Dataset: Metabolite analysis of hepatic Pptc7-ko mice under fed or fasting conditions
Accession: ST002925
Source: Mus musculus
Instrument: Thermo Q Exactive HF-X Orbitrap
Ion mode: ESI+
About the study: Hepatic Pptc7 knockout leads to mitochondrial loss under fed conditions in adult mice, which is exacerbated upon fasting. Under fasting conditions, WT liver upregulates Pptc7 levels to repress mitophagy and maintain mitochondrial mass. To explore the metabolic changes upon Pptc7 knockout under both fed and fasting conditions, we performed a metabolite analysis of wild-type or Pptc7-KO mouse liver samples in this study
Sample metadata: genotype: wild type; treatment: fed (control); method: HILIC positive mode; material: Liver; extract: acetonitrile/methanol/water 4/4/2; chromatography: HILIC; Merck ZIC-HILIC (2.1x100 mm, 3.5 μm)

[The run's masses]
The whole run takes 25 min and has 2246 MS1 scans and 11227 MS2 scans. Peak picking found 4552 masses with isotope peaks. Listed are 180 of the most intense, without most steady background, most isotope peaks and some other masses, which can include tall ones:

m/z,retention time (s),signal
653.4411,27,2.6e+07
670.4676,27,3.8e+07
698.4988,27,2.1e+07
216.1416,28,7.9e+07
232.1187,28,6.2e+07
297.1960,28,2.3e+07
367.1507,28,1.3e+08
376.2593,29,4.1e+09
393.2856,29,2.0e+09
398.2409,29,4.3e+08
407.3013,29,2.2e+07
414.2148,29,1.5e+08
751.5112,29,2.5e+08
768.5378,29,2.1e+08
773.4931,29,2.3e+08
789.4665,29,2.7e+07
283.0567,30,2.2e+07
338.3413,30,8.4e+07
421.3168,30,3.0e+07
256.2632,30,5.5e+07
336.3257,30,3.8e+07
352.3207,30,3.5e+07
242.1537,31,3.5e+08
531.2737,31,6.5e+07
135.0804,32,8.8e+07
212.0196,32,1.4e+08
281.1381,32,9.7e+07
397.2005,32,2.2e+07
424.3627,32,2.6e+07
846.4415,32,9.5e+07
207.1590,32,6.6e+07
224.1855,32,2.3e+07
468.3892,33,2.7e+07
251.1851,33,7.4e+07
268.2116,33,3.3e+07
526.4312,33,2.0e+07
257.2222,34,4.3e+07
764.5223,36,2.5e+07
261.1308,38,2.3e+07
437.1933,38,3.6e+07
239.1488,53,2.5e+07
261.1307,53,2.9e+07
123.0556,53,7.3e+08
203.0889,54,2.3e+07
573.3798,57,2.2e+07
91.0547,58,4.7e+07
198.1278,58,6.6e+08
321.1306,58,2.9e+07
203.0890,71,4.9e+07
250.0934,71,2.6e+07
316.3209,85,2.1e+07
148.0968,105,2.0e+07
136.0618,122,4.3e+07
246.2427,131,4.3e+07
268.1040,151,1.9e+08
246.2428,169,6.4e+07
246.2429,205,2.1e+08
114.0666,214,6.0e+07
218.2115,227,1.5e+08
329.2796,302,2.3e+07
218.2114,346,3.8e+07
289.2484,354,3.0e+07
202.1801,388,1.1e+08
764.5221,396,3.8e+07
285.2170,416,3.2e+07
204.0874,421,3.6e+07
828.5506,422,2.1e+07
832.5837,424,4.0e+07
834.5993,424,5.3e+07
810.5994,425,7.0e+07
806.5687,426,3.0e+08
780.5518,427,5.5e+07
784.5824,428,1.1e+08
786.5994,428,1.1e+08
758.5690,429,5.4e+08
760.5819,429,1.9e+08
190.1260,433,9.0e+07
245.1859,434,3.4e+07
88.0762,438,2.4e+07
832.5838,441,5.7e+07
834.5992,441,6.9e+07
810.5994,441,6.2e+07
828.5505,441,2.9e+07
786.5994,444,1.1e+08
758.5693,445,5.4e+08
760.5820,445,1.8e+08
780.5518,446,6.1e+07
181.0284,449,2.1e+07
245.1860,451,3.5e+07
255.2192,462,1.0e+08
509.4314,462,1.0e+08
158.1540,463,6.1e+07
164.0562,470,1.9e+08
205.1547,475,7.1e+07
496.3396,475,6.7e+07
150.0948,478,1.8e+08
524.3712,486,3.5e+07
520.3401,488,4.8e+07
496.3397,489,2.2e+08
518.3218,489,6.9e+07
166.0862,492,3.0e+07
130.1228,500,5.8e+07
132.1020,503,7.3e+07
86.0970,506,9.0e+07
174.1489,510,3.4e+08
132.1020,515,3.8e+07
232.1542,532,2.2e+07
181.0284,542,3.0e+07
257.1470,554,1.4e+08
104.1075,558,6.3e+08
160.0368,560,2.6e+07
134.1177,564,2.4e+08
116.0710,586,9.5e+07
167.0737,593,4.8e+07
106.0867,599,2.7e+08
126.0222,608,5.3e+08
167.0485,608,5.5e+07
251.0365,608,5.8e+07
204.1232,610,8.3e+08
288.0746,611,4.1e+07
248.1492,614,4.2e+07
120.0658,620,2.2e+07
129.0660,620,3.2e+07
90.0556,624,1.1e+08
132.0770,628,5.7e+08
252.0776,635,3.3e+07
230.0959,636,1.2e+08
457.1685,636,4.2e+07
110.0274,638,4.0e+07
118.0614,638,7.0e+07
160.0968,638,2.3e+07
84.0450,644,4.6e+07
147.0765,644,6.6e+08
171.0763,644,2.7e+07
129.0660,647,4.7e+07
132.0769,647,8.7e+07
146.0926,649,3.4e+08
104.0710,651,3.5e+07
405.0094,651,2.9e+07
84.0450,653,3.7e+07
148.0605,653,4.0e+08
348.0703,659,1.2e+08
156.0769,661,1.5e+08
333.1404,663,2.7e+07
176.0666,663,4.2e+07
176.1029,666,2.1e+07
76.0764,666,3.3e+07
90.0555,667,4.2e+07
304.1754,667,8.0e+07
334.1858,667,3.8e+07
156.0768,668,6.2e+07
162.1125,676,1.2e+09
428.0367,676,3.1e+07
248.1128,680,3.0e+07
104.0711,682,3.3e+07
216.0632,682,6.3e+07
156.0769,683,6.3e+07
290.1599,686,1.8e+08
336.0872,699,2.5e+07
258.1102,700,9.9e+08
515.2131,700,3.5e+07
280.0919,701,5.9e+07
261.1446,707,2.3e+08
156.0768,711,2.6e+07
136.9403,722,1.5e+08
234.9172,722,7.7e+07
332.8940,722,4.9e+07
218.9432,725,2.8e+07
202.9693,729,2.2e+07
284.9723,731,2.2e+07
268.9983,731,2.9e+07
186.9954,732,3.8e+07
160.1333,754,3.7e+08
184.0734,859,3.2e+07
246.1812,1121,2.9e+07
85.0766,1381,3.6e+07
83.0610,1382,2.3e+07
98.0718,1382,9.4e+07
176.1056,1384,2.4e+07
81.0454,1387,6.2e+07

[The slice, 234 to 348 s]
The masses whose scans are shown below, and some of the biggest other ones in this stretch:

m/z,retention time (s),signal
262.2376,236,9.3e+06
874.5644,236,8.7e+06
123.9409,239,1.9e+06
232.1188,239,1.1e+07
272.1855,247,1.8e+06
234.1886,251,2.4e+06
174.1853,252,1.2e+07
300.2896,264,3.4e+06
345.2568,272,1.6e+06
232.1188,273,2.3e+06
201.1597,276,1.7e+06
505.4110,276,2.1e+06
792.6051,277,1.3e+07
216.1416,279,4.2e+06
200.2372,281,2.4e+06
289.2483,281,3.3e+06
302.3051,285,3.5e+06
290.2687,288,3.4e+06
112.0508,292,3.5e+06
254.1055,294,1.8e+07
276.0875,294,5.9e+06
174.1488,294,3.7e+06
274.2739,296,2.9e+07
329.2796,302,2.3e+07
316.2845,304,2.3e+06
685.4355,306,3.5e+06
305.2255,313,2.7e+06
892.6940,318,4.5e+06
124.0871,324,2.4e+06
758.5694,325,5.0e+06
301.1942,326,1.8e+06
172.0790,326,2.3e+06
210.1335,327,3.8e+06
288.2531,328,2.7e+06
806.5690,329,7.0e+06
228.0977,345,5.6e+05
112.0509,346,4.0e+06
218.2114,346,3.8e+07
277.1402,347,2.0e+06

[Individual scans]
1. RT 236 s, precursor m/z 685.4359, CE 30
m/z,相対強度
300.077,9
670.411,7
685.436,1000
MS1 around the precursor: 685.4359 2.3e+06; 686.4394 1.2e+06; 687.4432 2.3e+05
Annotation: Ion formula C42H63NaO4P+; adduct and structure open. Another ion of the same compound would help confirm this.

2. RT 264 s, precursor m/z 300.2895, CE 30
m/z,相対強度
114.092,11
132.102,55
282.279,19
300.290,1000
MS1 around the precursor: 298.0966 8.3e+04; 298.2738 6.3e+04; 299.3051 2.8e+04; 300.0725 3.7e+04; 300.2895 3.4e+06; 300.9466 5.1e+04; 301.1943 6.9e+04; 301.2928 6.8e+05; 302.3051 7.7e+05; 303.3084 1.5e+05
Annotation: Ion formula C18H38NO2+; adduct and structure open.
Peak assignments:
  114.092: C6H12NO+
  132.102: C6H14NO2+
  282.279: C18H36NO+
  300.290: precursor

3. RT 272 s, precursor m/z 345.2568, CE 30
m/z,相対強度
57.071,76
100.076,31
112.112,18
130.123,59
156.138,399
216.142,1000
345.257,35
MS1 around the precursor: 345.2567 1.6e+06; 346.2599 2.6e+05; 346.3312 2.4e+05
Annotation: By mass alone: 156.138 C9H18NO+, 130.123 C7H16NO+. Formula candidates: C18H37N2O2S+, score 0.15. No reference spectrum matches.

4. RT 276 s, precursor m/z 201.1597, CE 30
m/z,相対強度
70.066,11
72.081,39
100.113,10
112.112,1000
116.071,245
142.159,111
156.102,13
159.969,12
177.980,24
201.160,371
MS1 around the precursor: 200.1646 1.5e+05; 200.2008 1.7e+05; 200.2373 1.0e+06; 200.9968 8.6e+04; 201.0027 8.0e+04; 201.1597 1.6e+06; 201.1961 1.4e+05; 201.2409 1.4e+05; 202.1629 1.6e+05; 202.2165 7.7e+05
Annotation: Ion C10H21N2O2+, likely [M+H]+ of C10H20N2O2; structure open.
Peak assignments:
  112.112: C7H14N+
  116.071: C5H10NO2+
  142.159: C9H20N+
  201.160: precursor

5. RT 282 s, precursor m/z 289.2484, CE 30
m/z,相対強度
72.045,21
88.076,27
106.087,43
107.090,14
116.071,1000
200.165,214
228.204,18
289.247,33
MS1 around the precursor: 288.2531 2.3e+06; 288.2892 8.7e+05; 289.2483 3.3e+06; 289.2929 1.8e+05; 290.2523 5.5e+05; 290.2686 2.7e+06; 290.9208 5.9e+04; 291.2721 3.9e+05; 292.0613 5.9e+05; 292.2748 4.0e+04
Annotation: Formula C15H32N2O3 ([M+H]+), rings plus double bonds: 1. No structure assigned.
Peak assignments:
  106.087: C4H12NO2+
  116.071: C5H10NO2+
  200.165: C11H22NO2+
  289.247: precursor

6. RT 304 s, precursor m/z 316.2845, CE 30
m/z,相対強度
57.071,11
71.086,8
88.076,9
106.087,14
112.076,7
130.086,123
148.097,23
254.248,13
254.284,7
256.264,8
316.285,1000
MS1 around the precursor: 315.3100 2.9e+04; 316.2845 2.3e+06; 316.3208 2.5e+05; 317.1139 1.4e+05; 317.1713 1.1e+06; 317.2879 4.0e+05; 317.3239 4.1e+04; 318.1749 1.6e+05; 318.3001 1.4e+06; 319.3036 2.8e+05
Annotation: Ion formula C18H38NO3+; adduct and structure open.
Peak assignments:
  57.071: C4H9+
  71.086: C5H11+
  88.076: C4H10NO+
  106.087: C4H12NO2+
  112.076: C6H10NO+
  130.086: C6H12NO2+
  148.097: C6H14NO3+
  254.248: C16H32NO+
  254.284: C17H36N+
  256.264: C16H34NO+
  316.285: precursor

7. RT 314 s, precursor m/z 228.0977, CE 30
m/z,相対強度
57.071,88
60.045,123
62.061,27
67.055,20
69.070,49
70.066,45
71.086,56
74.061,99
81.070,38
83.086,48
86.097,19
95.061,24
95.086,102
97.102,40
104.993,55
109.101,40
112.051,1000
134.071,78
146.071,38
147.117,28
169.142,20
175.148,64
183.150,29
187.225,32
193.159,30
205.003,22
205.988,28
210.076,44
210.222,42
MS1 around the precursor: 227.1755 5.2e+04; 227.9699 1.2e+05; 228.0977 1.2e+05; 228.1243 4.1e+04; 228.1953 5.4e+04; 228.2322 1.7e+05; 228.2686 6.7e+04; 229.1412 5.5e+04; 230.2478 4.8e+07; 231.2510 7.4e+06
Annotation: [M+H]+ of C9H13N3O4, probably Deoxycytidine, N=c1ccn(C2CC(O)C(CO)O2)c(O)n1. Class: Pyrimidine nucleosides. The spectrum may be mixed.
Peak assignments:
  57.071: C4H9+
  60.045: C2H6NO+
  69.070: C5H9+
  70.066: C4H8N+
  71.086: C5H11+
  74.061: C3H8NO+
  83.086: C6H11+
  95.086: C7H11+
  97.102: C7H13+
  112.051: C4H6N3O+ (piece *n1ccc(=N)nc1O)
  134.071: C7H8N3+
Possible structures for C9H13N3O4 [M+H]+ (probability):
  Deoxycytidine, N=c1ccn(C2CC(O)C(CO)O2)c(O)n1 (0.77)
  none of these (0.23)

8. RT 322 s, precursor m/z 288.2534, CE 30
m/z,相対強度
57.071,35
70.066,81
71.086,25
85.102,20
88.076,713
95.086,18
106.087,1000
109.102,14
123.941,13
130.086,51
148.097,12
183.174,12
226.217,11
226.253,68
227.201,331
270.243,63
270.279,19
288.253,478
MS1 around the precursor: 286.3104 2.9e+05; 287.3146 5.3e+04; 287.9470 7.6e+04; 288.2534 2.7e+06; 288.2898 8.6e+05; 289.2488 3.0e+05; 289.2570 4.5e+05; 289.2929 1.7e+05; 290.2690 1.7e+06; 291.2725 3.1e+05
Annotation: Lauryl diethanolamide, C16H33NO3, [M+H]+, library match (level 2). SMILES CCCCCCCCCCCC(=O)N(CCO)CCO The spectrum does not place double bonds or branches. Compound class: Lipids and lipid-like molecules > Fatty Acyls.
Peak assignments:
  70.066: C4H8N+
  71.086: C5H11+
  85.102: C6H13+
  88.076: C4H10NO+
  95.086: C7H11+
  106.087: C4H12NO2+
  109.102: C8H13+
  227.201: C14H27O2+
  270.243: C16H32NO2+
  288.253: precursor

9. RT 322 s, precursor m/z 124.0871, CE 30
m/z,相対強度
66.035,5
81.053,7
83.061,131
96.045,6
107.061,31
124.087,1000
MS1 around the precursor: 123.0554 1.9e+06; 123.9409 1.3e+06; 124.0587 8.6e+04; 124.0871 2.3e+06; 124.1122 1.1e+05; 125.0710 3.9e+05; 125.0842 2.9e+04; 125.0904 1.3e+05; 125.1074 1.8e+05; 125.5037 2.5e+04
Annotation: Ion formula C6H10N3+; adduct and structure open.
Peak assignments:
  83.061: C4H7N2+
  107.061: C6H7N2+
  124.087: precursor

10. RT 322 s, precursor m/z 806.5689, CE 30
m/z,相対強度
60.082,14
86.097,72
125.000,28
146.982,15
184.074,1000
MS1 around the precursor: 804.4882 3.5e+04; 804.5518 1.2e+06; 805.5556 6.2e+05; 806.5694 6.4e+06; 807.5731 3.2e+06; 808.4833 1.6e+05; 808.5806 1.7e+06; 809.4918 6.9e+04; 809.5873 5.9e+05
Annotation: Level 3: PC 38:6 | C46H80NO8P | [M+H]+.
Peak assignments:
  86.097: C5H12N+
  184.074: C5H15NO4P+

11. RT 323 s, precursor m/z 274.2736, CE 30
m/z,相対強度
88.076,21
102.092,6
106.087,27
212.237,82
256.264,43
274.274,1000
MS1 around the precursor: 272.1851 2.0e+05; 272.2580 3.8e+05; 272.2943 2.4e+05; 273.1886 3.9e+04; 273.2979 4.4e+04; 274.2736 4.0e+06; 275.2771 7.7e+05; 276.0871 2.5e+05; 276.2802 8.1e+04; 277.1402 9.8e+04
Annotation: Ion C16H36NO2+, likely [M+H]+ of C16H35NO2; structure open.
Peak assignments:
  88.076: C4H10NO+
  102.092: C5H12NO+
  106.087: C4H12NO2+
  212.237: C14H30N+
  256.264: C16H34NO+
  274.274: precursor
Possible structures for C16H35NO2 [M+H]+ (probability):
  Lauryldiethanolamine, CCCCCCCCCCCCN(CCO)CCO (0.38)
  none of these (0.62)

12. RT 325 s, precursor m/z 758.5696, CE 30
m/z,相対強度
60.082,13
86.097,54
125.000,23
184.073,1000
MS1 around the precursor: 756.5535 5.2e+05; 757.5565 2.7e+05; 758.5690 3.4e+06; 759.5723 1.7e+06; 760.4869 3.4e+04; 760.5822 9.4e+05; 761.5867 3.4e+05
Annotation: Lipid PC 34:2 (C42H80NO8P, [M+H]+); chains and positions are not fixed.
Peak assignments:
  86.097: C5H12N+
  184.073: C5H15NO4P+

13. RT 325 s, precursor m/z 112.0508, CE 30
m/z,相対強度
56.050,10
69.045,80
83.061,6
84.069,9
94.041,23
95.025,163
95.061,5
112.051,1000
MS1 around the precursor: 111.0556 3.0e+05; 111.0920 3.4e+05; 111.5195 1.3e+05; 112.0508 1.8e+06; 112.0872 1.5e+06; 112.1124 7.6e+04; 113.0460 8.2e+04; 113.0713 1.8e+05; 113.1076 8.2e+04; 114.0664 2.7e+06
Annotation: Ion formula C4H6N3O+; adduct and structure open. Class: Diazines. May be an in-source fragment.
Peak assignments:
  56.050: C3H6N+
  69.045: C3H5N2+
  94.041: C4H4N3+
  95.025: C4H3N2O+
  112.051: precursor

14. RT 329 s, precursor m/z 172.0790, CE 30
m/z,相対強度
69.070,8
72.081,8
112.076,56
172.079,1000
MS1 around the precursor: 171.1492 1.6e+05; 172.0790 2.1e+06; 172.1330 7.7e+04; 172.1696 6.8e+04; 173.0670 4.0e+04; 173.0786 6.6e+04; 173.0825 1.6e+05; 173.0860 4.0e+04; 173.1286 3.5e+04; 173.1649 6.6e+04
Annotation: Ion C8H14NOS+, likely [M+H]+ of C8H13NOS; structure open.
Peak assignments:
  69.070: C5H9+
  72.081: C4H10N+
  112.076: C6H10NO+
  172.079: precursor

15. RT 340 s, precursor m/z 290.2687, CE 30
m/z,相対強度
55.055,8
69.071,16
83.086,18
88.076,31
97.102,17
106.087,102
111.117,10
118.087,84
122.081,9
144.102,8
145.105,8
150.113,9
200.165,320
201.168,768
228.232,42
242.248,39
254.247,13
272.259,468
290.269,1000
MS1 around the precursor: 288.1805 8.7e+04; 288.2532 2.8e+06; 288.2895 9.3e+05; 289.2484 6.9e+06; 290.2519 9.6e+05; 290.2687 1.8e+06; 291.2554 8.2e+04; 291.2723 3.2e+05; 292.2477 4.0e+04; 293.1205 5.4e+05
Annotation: Ion formula C16H36NO3+; adduct and structure open.

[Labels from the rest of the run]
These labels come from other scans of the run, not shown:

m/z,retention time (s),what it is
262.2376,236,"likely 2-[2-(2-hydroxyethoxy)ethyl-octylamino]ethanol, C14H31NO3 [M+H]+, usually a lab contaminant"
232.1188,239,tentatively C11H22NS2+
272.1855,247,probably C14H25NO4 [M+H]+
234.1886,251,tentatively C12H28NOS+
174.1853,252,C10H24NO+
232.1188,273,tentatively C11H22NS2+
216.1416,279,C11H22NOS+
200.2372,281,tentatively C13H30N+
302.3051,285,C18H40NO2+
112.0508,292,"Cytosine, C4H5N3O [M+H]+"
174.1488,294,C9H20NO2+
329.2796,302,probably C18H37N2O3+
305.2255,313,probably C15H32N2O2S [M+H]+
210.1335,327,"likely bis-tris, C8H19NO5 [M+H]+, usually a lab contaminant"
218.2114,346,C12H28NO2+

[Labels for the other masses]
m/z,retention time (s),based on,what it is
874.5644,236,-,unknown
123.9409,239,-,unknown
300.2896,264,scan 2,C18H38NO2+
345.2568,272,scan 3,unknown
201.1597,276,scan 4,probably C10H20N2O2 [M+H]+
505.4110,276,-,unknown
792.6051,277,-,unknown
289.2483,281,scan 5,probably C15H32N2O3 [M+H]+
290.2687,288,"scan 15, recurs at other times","probably C16H36NO3+ (perhaps background, or a peak's tail)"
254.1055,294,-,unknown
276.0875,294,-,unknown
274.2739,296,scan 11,probably C16H35NO2 [M+H]+
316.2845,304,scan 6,C18H38NO3+
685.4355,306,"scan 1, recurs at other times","probably C42H63NaO4P+ (perhaps background, or a peak's tail)"
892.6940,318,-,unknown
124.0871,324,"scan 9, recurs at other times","C6H10N3+ (perhaps background, or a peak's tail)"
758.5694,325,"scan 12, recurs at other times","PC 34:2, C42H80NO8P [M+H]+ (perhaps background, or a peak's tail)"
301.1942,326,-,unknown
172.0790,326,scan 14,probably C8H13NOS [M+H]+
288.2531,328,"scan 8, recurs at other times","putatively Lauryl diethanolamide or an isomer, C16H33NO3 [M+H]+, usually a lab contaminant (perhaps background, or a peak's tail)"
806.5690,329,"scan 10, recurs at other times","PC 38:6, C46H80NO8P [M+H]+ (perhaps background, or a peak's tail)"
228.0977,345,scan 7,"likely Deoxycytidine, C9H13N3O4 [M+H]+ (the spectrum may be mixed)"
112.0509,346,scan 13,C4H6N3O+
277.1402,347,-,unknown